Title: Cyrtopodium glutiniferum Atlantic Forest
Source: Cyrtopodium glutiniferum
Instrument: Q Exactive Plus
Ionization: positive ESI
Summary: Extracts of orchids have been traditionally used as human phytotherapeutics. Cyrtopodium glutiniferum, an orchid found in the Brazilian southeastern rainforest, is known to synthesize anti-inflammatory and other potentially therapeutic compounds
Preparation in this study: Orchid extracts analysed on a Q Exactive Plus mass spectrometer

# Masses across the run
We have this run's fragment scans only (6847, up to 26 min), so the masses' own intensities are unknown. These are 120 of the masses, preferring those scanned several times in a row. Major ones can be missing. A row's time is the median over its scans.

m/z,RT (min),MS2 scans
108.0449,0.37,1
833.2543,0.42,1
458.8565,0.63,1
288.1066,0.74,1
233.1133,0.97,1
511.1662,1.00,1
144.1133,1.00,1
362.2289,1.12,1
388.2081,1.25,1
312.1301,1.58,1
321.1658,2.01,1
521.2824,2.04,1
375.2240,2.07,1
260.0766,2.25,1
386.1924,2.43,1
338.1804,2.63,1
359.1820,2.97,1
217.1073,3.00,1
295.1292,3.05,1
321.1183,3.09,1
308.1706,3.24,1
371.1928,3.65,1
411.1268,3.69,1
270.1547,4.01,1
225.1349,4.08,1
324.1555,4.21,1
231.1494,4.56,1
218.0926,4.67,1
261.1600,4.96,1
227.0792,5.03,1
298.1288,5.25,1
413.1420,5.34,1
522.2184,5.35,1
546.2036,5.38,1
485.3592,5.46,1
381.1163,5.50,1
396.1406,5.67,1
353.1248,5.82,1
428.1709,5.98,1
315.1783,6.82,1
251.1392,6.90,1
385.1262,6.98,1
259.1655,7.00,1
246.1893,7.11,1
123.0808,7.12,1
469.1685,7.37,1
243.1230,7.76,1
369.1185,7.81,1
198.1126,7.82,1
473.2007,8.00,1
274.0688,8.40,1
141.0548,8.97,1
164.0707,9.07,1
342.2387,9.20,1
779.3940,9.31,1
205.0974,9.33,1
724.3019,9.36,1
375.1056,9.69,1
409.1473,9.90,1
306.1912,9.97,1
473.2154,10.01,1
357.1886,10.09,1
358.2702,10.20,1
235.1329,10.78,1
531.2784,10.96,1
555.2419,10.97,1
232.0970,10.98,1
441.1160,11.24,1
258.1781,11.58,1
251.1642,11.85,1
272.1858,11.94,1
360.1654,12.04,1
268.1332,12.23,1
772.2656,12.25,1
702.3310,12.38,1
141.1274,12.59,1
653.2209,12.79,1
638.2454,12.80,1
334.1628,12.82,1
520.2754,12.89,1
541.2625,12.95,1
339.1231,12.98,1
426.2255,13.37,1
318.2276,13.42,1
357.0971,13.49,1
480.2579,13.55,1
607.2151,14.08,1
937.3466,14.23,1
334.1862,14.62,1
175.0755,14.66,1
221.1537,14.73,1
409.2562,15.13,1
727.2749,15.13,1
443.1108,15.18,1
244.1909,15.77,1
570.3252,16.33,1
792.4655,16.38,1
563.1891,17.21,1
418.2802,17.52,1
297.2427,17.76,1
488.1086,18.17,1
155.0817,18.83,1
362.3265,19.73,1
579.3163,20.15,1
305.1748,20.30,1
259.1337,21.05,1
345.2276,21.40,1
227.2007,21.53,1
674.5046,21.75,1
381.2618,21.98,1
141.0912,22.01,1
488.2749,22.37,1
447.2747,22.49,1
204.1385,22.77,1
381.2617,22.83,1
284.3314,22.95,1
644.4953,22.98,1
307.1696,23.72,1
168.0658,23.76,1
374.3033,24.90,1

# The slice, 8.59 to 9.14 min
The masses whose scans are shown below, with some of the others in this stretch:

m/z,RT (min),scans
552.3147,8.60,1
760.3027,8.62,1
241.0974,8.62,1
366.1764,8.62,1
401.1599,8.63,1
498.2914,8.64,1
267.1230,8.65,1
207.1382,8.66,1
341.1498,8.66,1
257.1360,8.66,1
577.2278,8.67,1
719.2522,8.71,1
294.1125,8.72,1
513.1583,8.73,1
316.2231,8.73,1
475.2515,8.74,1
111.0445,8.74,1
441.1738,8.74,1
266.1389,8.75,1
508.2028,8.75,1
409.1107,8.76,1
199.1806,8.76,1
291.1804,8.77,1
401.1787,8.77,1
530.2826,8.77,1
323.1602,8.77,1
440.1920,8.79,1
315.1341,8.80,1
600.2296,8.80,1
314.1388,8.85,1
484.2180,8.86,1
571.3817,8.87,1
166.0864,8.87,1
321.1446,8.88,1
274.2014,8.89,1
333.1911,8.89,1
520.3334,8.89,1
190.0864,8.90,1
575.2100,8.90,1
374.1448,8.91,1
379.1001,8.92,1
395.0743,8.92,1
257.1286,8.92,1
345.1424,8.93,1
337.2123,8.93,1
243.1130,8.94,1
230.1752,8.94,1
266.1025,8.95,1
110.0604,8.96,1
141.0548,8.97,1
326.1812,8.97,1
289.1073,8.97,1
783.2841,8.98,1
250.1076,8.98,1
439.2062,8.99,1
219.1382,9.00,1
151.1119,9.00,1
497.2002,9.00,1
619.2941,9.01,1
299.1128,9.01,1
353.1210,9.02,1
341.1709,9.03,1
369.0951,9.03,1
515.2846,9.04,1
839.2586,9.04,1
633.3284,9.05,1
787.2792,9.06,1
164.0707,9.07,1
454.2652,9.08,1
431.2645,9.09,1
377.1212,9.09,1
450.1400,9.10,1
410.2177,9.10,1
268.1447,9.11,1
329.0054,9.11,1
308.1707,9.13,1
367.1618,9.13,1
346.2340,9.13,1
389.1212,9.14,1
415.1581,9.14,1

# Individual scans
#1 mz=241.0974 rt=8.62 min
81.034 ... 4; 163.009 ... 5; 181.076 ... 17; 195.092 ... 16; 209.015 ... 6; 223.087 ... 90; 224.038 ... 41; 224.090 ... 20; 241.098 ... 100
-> [M+H]+ of C14H12N2O2; best candidate, uncertain: O=C(O)CCc1nccc2c1[nH]c1ccccc12. Likely class: Harmala alkaloids.
Annotated peaks: 241.098: C14H13N2O2+ (precursor); 223.087: C14H11N2O+ loss of H2O; 195.092: C13H11N2+ loss of CH2O2; 181.076: C12H9N2+ loss of C2H4O2; 81.034: C5H5O+ loss of C9H8N2O
Candidates for C14H12N2O2 [M+H]+, with the chance of each: O=C(O)CCc1nccc2c1[nH]c1ccccc12, p=51%; 1-[3-(hydroxymethyl)-9H-pyrido[3,4-b]indol-1-yl]ethanone, CC(=O)c1nc(CO)cc2c1[nH]c1ccccc12, p=8%; 3-(5H-pyrido[4,3-b]indol-6-yl)propanoic acid, O=C(O)CCc1cccc2c1[nH]c1ccncc12, p=3%; none of these, p=38%

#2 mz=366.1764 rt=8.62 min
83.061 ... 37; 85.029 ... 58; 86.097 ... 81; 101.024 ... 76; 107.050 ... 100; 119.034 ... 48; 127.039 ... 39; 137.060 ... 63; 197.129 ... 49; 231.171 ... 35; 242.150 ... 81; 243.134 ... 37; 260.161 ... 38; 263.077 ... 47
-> Low-mass fragments fit 127.039 C6H7O3+, 119.034 C4H7O4+, 107.050 C7H7O+, 101.024 C4H5O3+, 86.097 C5H12N+, 85.029 C4H5O2+, 83.061 C4H7N2+.

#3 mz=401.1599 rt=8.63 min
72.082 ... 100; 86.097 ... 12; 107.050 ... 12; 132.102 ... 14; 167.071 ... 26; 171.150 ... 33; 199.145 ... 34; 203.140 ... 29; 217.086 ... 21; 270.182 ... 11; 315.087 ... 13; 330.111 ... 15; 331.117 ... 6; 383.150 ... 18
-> Neutral losses: H2O to 383.150. Low-mass fragments fit 171.150 C9H19N2O+, 132.102 C6H14NO2+, 107.050 C7H7O+, 86.097 C5H12N+.

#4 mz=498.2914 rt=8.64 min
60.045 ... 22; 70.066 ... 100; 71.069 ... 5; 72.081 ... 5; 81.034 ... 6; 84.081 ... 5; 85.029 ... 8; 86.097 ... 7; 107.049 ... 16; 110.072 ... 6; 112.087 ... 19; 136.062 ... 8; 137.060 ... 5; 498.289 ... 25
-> Low-mass fragments fit 112.087 C5H10N3+, 110.072 C5H8N3+, 107.049 C7H7O+, 86.097 C5H12N+, 85.029 C4H5O2+, 84.081 C5H10N+, 81.034 C5H5O+.

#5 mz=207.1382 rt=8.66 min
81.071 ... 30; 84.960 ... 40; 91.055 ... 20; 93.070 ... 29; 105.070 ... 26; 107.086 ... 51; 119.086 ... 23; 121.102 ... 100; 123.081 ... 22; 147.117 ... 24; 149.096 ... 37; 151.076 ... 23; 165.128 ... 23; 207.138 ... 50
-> Ion C13H19O2+, likely [M+H]+ of C13H18O2; structure open.
Annotated peaks: 207.138: C13H19O2+ (precursor); 165.128: C11H17O+ loss of C2H2O; 151.076: C9H11O2+ loss of C4H8; 149.096: C10H13O+ loss of C3H6O; 147.117: C11H15+ loss of C2H4O2; 123.081: C8H11O+ loss of C5H8O; 121.102: C9H13+ loss of C4H6O2; 119.086: C9H11+ loss of C4H8O2; 107.086: C8H11+ loss of C5H8O2; 105.070: C8H9+ loss of C5H10O2; 93.070: C7H9+ loss of C6H10O2; 91.055: C7H7+ loss of C6H12O2; 81.071: C6H9+ loss of C7H10O2

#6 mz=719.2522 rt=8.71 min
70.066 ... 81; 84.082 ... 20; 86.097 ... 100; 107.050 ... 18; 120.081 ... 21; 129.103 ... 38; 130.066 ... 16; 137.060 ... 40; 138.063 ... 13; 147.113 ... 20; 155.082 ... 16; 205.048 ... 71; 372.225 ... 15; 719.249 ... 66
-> Low-mass fragments fit 130.066 C9H8N+, 129.103 C6H13N2O+, 120.081 C8H10N+, 107.050 C7H7O+, 86.097 C5H12N+, 84.082 C5H10N+.

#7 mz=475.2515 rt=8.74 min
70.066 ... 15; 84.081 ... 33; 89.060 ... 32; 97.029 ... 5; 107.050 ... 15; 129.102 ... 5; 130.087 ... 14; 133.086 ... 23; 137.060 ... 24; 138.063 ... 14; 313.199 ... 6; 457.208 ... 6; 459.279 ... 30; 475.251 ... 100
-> Neutral losses: C6H10O5 to 313.199. Low-mass fragments fit 137.060 C8H9O2+, 133.086 C6H13O3+, 130.087 C6H12NO2+, 107.050 C7H7O+, 97.029 C5H5O2+, 89.060 C4H9O2+, 84.081 C5H10N+, 70.066 C4H8N+.

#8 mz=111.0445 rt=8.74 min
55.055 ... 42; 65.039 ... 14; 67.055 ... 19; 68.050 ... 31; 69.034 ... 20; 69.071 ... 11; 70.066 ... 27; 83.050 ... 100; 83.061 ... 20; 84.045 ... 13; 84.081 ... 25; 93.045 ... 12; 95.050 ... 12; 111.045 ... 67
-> Neutral losses: CO to 83.050, C2H2O to 69.034, CO2 to 67.055, CH2O2 to 65.039. Low-mass fragments fit 95.050 C6H7O+, 83.050 C5H7O+.

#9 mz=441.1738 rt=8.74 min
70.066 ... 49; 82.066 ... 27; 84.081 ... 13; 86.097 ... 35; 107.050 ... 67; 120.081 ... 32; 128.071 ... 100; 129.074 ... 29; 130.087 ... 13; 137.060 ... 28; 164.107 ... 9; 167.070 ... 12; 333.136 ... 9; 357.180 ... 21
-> Low-mass fragments fit 130.087 C6H12NO2+, 128.071 C6H10NO2+, 120.081 C8H10N+, 107.050 C7H7O+, 86.097 C5H12N+, 84.081 C5H10N+, 82.066 C5H8N+.

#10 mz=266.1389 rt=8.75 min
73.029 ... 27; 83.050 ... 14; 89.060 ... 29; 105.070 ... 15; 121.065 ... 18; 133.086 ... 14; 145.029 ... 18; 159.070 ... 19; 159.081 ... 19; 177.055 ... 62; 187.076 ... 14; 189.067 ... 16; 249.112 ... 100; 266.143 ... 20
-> The ion is C14H20NO4+.
Annotated peaks: 266.143: C14H20NO4+ (precursor); 187.076: C12H11O2+; 177.055: C10H9O3+ loss of C4H11NO; 159.081: C11H11O+ loss of C3H9NO3; 145.029: C9H5O2+; 121.065: C8H9O+ loss of C6H11NO3; 105.070: C8H9+ loss of C6H11NO4; 83.050: C5H7O+ loss of C9H13NO3; 73.029: C3H5O2+ loss of C11H15NO2

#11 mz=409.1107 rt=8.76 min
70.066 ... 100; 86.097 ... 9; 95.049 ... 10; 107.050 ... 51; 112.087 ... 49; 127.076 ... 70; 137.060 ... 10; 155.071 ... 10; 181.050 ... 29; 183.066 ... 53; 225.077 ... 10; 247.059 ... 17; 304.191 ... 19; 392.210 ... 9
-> Neutral losses: C6H10O5 to 247.059. Low-mass fragments fit 155.071 C8H11O3+, 127.076 C7H11O2+, 112.087 C5H10N3+, 107.050 C7H7O+, 95.049 C6H7O+, 86.097 C5H12N+.

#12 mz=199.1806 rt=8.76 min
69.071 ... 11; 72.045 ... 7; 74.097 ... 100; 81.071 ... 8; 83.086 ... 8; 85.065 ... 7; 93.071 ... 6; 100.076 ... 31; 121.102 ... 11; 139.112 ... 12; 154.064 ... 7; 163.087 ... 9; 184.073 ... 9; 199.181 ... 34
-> Best ion formula, uncertain: C11H23N2O+.
Annotated peaks: 199.181: C11H23N2O+ (precursor); 139.112: C9H15O+ loss of C2H8N2; 121.102: C9H13+; 100.076: C5H10NO+ loss of C6H13N; 93.071: C7H9+; 85.065: C5H9O+ loss of C6H14N2; 83.086: C6H11+ loss of C5H12N2O; 81.071: C6H9+ loss of C5H14N2O; 74.097: C4H12N+ loss of C7H11NO; 72.045: C3H6NO+ loss of C8H17N; 69.071: C5H9+ loss of C6H14N2O
Candidates for C11H22N2O [M+H]+, with the chance of each: 3-cyclohexyl-1,1-diethylurea, CCN(CC)C(=O)NC1CCCCC1, p=20%; 1-butyl-3-cyclohexylurea, CCCCNC(=O)NC1CCCCC1, p=8%; none of these, p=72%

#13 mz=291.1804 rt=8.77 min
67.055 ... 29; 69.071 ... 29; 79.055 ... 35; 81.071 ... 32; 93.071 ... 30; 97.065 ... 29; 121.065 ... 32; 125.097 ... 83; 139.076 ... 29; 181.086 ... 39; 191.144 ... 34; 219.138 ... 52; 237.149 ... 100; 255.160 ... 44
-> Neutral losses: 2 H2O to 255.160, 3 H2O to 237.149. Low-mass fragments fit 125.097 C8H13O+, 97.065 C6H9O+, 81.071 C6H9+, 79.055 C6H7+, 69.071 C5H9+.

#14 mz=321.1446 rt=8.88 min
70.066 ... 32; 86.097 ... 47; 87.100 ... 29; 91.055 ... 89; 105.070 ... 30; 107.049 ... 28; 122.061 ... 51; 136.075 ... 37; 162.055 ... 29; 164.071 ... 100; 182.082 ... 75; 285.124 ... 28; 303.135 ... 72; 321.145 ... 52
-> Best ion formula, uncertain: C16H21N2O5+.
Annotated peaks: 321.145: C16H21N2O5+ (precursor); 303.135: C16H19N2O4+ loss of H2O; 285.124: C16H17N2O3+ loss of 2 H2O; 182.082: C9H12NO3+ loss of C7H9NO2; 164.071: C9H10NO2+ loss of C7H11NO3; 162.055: C9H8NO2+ loss of C7H13NO3; 136.075: C8H10NO+ loss of C8H11NO4; 122.061: C7H8NO+ loss of C9H13NO4; 107.049: C7H7O+; 105.070: C8H9+; 91.055: C7H7+; 86.097: C5H12N+; 70.066: C4H8N+

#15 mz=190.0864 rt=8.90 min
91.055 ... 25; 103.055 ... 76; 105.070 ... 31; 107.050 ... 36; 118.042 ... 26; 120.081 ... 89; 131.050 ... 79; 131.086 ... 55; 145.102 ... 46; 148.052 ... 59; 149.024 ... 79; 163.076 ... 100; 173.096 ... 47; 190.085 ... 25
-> Best ion formula, uncertain: C11H12NO2+.
Annotated peaks: 190.085: C11H12NO2+ (precursor); 163.076: C10H11O2+ loss of HCN; 148.052: C9H8O2+•; 131.086: C10H11+ loss of CHNO2; 131.050: C9H7O+ loss of C2H5NO; 120.081: C8H10N+ loss of C3H2O2; 118.042: C8H6O+•; 107.050: C7H7O+ loss of C4H5NO; 105.070: C8H9+ loss of C3H3NO2; 103.055: C8H7+ loss of C3H5NO2; 91.055: C7H7+ loss of C4H5NO2

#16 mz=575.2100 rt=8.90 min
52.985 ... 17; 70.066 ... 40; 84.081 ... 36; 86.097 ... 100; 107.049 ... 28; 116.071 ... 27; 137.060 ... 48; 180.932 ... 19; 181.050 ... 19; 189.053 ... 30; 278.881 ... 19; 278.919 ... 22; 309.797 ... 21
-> Low-mass fragments fit 137.060 C8H9O2+, 116.071 C5H10NO2+, 107.049 C7H7O+, 86.097 C5H12N+, 84.081 C5H10N+, 70.066 C4H8N+.

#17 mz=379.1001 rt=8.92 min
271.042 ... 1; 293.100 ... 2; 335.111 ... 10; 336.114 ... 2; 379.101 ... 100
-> [M+Na]+ of C16H20O9; a weak lead is O=C(O)CC(=O)OCC1OC(OCc2ccccc2)C(O)C(O)C1O or something close to it.
Annotated peaks: 379.101: C16H20NaO9+ (precursor); 335.111: C15H20NaO7+ loss of CO2

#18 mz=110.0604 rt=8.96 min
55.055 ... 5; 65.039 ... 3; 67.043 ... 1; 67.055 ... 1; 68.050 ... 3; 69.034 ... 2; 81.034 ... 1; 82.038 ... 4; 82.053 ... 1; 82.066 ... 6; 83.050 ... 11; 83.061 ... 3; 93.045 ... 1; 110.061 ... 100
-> The ion is C6H8NO+.
Annotated peaks: 110.061: C6H8NO+ (precursor); 83.050: C5H7O+ loss of HCN; 82.066: C5H8N+ loss of CO; 81.034: C5H5O+ loss of CH3N; 69.034: C4H5O+ loss of C2H3N; 68.050: C4H6N+ loss of C2H2O; 67.055: C5H7+ loss of HNCO; 65.039: C5H5+ loss of CH3NO; 55.055: C4H7+ loss of C2HNO

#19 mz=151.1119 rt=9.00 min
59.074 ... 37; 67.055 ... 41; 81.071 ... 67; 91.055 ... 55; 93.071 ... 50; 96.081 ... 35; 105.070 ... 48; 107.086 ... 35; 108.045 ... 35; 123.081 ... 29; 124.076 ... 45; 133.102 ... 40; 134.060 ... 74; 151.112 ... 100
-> The ion is C10H15O+.
Annotated peaks: 151.112: C10H15O+ (precursor); 133.102: C10H13+ loss of H2O; 123.081: C8H11O+ loss of C2H4; 107.086: C8H11+ loss of C2H4O; 105.070: C8H9+ loss of C2H6O; 93.071: C7H9+ loss of C3H6O; 91.055: C7H7+ loss of C3H8O; 81.071: C6H9+ loss of C4H6O; 67.055: C5H7+ loss of C5H8O

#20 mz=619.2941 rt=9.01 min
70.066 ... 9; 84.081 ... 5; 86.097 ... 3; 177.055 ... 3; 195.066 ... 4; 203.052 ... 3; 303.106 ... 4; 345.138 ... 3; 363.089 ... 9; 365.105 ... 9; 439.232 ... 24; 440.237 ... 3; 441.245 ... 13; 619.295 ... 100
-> Neutral losses: C6H12O6 to 439.232. Low-mass fragments fit 86.097 C5H12N+, 84.081 C5H10N+, 70.066 C4H8N+.

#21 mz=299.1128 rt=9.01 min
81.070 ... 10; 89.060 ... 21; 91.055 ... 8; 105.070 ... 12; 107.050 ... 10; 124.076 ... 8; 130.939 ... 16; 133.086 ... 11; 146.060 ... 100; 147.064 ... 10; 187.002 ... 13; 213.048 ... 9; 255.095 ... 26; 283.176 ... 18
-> Best ion formula, uncertain: C14H19O7+. This spectrum alone may not be enough to confirm it. Some main peaks are unassigned, so the spectrum may be mixed.

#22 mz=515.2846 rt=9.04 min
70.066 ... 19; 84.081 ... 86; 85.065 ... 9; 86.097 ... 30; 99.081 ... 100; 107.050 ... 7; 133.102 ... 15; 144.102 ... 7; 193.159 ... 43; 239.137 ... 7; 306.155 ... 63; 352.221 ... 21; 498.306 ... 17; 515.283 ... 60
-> Low-mass fragments fit 133.102 C10H13+, 107.050 C7H7O+, 99.081 C6H11O+, 85.065 C5H9O+, 84.081 C5H10N+, 70.066 C4H8N+.

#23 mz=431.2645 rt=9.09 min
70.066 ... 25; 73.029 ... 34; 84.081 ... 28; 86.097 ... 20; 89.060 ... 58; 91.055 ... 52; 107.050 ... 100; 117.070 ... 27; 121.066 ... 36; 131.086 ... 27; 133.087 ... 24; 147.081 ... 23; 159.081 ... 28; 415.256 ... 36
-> Low-mass fragments fit 147.081 C10H11O+, 133.087 C6H13O3+, 131.086 C10H11+, 121.066 C8H9O+, 117.070 C9H9+, 107.050 C7H7O+, 91.055 C7H7+, 89.060 C4H9O2+, 86.097 C5H12N+, 84.081 C5H10N+, 73.029 C3H5O2+, 70.066 C4H8N+.

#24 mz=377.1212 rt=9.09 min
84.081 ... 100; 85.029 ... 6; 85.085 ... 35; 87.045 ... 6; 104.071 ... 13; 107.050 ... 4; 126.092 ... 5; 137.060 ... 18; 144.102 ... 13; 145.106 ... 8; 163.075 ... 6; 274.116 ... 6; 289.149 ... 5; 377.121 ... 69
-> Low-mass fragments fit 144.102 C7H14NO2+, 104.071 C4H10NO2+, 87.045 C4H7O2+, 84.081 C5H10N+.

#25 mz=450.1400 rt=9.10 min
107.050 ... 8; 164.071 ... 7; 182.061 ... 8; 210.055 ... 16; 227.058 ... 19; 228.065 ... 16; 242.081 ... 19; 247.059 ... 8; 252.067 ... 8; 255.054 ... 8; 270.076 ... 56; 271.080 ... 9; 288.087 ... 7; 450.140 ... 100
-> Best ion formula, uncertain: C21H24NO10+.
Annotated peaks: 450.140: C21H24NO10+ (precursor); 288.087: C15H14NO5+ loss of C6H10O5; 270.076: C15H12NO4+ loss of C6H12O6; 255.054: C14H9NO4+•; 252.067: C15H10NO3+ loss of C6H14O7; 242.081: C14H12NO3+; 227.058: C13H9NO3+•; 210.055: C13H8NO2+; 182.061: C12H8NO+; 164.071: C9H10NO2+; 107.050: C7H7O+

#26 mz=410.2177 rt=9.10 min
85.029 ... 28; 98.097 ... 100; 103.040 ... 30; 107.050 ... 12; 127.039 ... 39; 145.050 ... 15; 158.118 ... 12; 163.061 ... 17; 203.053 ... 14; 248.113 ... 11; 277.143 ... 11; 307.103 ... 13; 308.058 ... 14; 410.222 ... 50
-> Candidate ion formulas, none certain: C21H32NO7+ 0.72. Assuming C21H32NO7+: assigned ions: 163.061 C6H11O5+, 158.118 C8H16NO2+, 145.050 C6H9O4+, 127.039 C6H7O3+, 107.050 C7H7O+, 103.040 C4H7O3+, 85.029 C4H5O2+.

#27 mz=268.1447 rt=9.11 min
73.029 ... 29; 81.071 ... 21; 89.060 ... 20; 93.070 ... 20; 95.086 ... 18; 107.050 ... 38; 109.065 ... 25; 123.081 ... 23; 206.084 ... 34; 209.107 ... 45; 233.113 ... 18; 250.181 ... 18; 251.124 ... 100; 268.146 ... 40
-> Low-mass fragments fit 123.081 C8H11O+, 109.065 C7H9O+, 107.050 C7H7O+, 95.086 C7H11+, 93.070 C7H9+, 81.071 C6H9+, 73.029 C3H5O2+.

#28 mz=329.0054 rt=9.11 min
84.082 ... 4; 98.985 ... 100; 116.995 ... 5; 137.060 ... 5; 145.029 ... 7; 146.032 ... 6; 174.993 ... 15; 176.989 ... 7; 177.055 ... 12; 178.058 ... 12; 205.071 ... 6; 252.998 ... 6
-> Candidate ion formulas, none certain: C12H10O9P+ 0.25.

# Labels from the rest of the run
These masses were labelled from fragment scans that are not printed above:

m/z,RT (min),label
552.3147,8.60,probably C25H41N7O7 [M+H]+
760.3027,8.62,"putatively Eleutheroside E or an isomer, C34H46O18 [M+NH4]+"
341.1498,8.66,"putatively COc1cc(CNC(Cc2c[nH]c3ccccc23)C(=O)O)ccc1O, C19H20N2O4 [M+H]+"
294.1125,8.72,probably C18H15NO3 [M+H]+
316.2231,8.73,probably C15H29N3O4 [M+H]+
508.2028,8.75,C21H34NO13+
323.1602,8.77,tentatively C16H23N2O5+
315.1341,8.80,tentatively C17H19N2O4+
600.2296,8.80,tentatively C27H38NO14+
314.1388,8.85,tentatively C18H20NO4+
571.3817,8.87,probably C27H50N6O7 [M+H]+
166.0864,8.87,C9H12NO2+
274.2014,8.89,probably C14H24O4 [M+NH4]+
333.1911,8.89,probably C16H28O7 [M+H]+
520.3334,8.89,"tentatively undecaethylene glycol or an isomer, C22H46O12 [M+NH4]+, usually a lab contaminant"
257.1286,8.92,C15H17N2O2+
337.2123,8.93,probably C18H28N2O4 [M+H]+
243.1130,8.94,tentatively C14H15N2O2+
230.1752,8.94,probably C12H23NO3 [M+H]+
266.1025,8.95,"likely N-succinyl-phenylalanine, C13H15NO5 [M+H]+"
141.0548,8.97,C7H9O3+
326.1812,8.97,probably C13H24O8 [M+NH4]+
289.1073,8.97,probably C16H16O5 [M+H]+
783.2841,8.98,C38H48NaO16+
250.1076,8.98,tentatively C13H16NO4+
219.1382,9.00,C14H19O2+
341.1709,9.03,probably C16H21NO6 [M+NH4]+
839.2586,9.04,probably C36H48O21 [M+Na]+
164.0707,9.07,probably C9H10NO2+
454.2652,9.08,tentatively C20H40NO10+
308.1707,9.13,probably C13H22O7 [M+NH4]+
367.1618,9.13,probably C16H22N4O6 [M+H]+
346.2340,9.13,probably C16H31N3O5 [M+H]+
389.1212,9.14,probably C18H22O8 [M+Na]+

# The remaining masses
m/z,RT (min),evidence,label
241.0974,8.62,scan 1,"tentatively O=C(O)CCc1nccc2c1[nH]c1ccccc12, C14H12N2O2 [M+H]+"
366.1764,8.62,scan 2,not assigned
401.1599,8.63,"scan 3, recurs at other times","not assigned (perhaps background, or a peak's tail)"
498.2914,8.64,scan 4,not assigned
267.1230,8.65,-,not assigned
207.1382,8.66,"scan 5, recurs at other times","probably C13H18O2 [M+H]+ (perhaps background, or a peak's tail)"
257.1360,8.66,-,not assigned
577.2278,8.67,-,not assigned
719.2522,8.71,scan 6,not assigned
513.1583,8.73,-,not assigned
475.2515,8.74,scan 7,not assigned
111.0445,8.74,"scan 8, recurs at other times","not assigned (perhaps background, or a peak's tail)"
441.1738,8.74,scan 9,not assigned
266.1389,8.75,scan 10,C14H20NO4+
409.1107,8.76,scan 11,not assigned
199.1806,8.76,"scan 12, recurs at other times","tentatively C11H23N2O+ (perhaps background, or a peak's tail)"
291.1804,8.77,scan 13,not assigned
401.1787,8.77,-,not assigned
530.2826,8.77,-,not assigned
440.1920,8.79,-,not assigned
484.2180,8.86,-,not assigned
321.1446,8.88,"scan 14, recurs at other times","tentatively C16H21N2O5+ (perhaps background, or a peak's tail)"
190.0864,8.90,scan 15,tentatively C11H12NO2+
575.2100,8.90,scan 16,not assigned
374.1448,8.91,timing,probably [M+NH4]+ of the molecule that gives 379.1001 (tentatively O=C(O)CC(=O)OCC1OC(OCc2ccccc2)C(O)C(O)C1O or an isomer)
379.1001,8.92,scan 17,"tentatively O=C(O)CC(=O)OCC1OC(OCc2ccccc2)C(O)C(O)C1O or an isomer, C16H20O9 [M+Na]+"
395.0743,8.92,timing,probably [M+K]+ of the molecule that gives 379.1001 (tentatively O=C(O)CC(=O)OCC1OC(OCc2ccccc2)C(O)C(O)C1O or an isomer)
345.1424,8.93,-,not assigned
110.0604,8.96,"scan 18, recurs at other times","C6H8NO+ (perhaps background, or a peak's tail)"
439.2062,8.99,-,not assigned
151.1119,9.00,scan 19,C10H15O+
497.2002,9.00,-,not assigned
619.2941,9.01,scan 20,not assigned
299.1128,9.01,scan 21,tentatively C14H19O7+ (the spectrum may be mixed)
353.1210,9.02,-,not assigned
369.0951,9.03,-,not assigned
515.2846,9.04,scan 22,not assigned
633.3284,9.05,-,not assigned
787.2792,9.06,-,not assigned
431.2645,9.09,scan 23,not assigned
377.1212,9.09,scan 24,not assigned
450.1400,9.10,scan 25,tentatively C21H24NO10+
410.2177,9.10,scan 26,not assigned
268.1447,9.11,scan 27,not assigned
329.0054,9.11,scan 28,not assigned
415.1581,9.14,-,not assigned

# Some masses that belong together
- At 8.92 min, 3 masses probably come from one molecule, tentatively O=C(O)CC(=O)OCC1OC(OCc2ccccc2)C(O)C(O)C1O or an isomer (C16H20O9): 379.1001 [M+Na]+, 374.1448 [M+NH4]+ and 395.0743 [M+K]+.